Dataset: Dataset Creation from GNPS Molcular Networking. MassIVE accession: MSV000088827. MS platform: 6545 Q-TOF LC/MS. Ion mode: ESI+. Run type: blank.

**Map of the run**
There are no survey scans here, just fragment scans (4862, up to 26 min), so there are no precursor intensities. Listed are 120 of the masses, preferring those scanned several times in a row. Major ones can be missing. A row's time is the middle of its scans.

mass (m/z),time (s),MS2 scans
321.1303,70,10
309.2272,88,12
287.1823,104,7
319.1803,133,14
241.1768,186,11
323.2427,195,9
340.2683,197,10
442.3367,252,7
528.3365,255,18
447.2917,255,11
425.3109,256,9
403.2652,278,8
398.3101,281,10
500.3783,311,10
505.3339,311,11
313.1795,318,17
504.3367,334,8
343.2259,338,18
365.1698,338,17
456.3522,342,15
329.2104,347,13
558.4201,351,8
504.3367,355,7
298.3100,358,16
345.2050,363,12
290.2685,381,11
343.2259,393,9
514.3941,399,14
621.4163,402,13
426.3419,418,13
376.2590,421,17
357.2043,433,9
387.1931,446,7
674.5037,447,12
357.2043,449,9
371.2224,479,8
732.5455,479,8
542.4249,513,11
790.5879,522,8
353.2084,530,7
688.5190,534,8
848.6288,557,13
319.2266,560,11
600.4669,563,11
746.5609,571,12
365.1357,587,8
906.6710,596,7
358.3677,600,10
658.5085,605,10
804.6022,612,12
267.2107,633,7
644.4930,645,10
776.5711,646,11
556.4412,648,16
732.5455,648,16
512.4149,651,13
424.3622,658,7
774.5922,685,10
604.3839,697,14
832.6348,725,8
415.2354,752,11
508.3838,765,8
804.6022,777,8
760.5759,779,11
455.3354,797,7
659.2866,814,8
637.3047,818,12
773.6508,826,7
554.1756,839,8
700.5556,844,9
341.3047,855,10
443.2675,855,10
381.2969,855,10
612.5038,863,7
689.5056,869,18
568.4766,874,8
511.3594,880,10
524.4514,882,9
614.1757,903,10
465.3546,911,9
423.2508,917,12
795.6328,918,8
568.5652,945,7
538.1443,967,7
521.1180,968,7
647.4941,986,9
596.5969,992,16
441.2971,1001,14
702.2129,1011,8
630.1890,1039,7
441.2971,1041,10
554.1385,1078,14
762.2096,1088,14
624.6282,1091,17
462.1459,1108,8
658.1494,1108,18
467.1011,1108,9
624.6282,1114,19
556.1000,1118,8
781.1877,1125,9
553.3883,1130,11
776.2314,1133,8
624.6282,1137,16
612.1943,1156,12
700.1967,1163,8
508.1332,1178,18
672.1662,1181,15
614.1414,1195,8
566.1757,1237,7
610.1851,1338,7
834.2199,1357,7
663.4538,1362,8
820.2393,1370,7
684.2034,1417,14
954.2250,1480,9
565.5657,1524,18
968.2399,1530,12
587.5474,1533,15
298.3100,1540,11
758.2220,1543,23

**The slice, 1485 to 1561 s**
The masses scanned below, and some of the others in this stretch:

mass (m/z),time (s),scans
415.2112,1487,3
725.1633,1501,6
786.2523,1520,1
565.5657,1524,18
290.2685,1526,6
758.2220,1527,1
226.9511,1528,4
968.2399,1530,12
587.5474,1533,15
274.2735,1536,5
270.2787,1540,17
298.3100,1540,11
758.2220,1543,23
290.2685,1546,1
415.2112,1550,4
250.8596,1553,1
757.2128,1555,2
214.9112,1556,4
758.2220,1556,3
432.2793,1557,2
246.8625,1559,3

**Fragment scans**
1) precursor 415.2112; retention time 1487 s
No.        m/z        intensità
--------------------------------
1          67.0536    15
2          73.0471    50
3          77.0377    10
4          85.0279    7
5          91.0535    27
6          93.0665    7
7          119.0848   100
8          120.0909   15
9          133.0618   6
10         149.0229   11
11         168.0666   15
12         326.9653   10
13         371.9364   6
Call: The ion is C24H31O6+. Confidence 0.92.
Peak assignments: 149.0229 C8H5O3+; 119.0848 C9H11+; 91.0535 C7H7+; 85.0279 C4H5O2+; 77.0377 C6H5+; 67.0536 C5H7+

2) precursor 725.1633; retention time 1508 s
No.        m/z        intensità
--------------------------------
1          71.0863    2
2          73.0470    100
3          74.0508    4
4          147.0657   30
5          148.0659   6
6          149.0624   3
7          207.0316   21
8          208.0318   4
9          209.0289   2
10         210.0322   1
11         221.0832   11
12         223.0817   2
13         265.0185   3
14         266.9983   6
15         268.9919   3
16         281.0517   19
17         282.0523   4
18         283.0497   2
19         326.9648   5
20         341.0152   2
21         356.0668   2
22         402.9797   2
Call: Reads as siloxane background ion. Confidence 0.95.

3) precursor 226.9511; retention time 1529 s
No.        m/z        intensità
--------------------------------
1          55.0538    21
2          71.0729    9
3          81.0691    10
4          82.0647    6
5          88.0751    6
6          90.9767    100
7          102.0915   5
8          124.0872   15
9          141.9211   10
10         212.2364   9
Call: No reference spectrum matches. No formula scored well.

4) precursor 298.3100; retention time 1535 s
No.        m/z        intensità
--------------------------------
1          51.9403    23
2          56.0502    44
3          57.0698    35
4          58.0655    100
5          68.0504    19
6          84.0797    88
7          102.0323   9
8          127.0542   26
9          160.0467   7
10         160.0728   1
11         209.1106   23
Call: Ion C19H40NO+, likely [M+H]+ of C19H39NO; structure open. Confidence 0.92.
Peak assignments: 84.0797 C5H10N+; 68.0504 C4H6N+; 58.0655 C3H8N+; 57.0698 C4H9+; 56.0502 C3H6N+
Possible structures for C19H39NO [M+H]+ (probability): Tridemorph, CCCCCCCCCCCCCN1CC(C)OC(C)C1 39%; none of these 61%

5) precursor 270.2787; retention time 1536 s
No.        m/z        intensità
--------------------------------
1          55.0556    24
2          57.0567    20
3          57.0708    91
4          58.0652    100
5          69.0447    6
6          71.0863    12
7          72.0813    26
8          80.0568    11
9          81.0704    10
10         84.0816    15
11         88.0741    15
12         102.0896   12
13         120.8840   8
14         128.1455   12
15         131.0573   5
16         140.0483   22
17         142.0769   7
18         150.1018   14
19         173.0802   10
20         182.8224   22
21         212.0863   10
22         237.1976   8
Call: The ion is C17H36NO+. Confidence 1.00.
Peak assignments: 84.0816 C5H10N+ (C12H26O lost); 81.0704 C6H9+; 72.0813 C4H10N+ (C13H26O lost); 71.0863 C5H11+ (C12H25NO lost); 58.0652 C3H8N+; 57.0708 C4H9+

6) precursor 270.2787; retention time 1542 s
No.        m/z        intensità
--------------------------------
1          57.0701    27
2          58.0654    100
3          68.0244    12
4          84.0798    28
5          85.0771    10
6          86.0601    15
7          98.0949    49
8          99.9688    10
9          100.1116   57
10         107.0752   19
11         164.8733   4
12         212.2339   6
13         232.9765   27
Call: The ion is C17H36NO+. Confidence 0.91.
Peak assignments: 100.1116 C6H14N+ (C11H22O lost); 86.0601 C4H8NO+ (C13H28 lost); 84.0798 C5H10N+ (C12H26O lost); 58.0654 C3H8N+; 57.0701 C4H9+

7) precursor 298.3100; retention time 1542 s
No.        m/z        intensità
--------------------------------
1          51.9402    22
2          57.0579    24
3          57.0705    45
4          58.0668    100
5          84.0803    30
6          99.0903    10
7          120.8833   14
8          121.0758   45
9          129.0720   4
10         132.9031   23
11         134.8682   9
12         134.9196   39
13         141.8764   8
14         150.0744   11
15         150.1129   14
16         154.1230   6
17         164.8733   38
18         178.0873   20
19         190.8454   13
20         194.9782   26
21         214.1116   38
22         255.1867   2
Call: Ion C19H40NO+, likely [M+H]+ of C19H39NO; structure open. Much of the strong signal is not assigned to this ion.

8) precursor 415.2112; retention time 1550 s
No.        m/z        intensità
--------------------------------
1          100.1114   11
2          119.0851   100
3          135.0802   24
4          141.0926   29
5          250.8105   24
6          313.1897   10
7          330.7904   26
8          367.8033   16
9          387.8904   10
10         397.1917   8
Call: Tentatively Dimethyldibenzylidene sorbitol, Cc1ccc(C2OC3COC(c4ccc(C)c(C)c4)OC3C(C(O)CO)O2)cc1C or a related isomer (C24H30O6, [M+H]+). Confidence 0.52.
Peak assignments: 135.0802 C9H11O+; 119.0851 C9H11+
Possible structures (probability): Dimethyldibenzylidene sorbitol, Cc1ccc(C2OC3COC(c4ccc(C)c(C)c4)OC3C(C(O)CO)O2)cc1C as [M+H]+ 23%; CCc1ccc(C2OC3COC(c4ccc(CC)cc4)OC3C(C(O)CO)O2)cc1 as [M+H]+ 15%; Schizandrin, COc1cc2c(c(OC)c1OC)-c1c(cc(OC)c(OC)c1OC)CC(C)(O)C(C)C2 as [M+H-H2O]+ 10%; none of these 52%

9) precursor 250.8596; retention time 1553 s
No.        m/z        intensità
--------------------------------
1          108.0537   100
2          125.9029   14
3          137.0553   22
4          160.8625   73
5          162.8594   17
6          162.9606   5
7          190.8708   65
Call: Reads as inorganic or metal-containing ion. Confidence 0.65.

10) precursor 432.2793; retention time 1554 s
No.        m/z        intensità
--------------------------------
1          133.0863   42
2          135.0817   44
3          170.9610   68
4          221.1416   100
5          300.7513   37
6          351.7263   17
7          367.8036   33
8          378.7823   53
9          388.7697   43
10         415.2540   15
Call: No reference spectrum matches. No formula scored well. Precursor loses NH3 to 415.2540. Fragments with one fitting formula: 133.0863 C6H13O3+. Possible markers: 133.0863 (polyethylene glycol unit).

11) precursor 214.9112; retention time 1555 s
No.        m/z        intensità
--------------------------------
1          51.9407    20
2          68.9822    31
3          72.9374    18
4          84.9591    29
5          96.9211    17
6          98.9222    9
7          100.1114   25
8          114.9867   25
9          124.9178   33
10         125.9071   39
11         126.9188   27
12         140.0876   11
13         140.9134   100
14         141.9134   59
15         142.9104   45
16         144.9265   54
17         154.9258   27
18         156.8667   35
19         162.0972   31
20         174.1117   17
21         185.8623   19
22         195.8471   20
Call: Reads as inorganic or metal-containing ion. Confidence 0.65.

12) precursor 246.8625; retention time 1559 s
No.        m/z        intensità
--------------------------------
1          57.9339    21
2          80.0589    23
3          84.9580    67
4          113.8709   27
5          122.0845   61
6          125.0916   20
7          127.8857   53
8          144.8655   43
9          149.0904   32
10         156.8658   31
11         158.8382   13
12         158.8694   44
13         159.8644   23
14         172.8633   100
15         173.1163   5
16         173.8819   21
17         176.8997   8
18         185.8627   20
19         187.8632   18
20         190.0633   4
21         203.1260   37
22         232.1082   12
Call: Reads as inorganic or metal-containing ion. Confidence 0.65.

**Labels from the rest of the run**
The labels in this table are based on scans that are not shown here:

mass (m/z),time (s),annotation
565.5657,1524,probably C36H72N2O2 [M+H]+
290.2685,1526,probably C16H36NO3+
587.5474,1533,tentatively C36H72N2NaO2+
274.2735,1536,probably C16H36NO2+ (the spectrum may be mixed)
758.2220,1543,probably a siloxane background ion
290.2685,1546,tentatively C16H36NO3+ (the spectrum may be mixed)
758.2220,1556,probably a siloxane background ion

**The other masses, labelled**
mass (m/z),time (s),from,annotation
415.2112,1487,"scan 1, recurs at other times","C24H31O6+ (perhaps background, or a peak's tail)"
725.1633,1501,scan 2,probably a siloxane background ion
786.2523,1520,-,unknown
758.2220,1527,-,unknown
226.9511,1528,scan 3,unknown
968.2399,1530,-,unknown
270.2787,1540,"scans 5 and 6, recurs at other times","C17H36NO+ (perhaps background, or a peak's tail)"
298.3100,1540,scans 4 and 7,probably C19H39NO [M+H]+
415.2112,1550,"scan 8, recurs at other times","tentatively Dimethyldibenzylidene sorbitol or an isomer, C24H30O6 [M+H]+ (perhaps background, or a peak's tail)"
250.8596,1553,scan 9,probably an inorganic or metal-containing ion
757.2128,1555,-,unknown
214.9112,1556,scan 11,probably an inorganic or metal-containing ion
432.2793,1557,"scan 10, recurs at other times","unknown (perhaps background, or a peak's tail)"
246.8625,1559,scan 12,probably an inorganic or metal-containing ion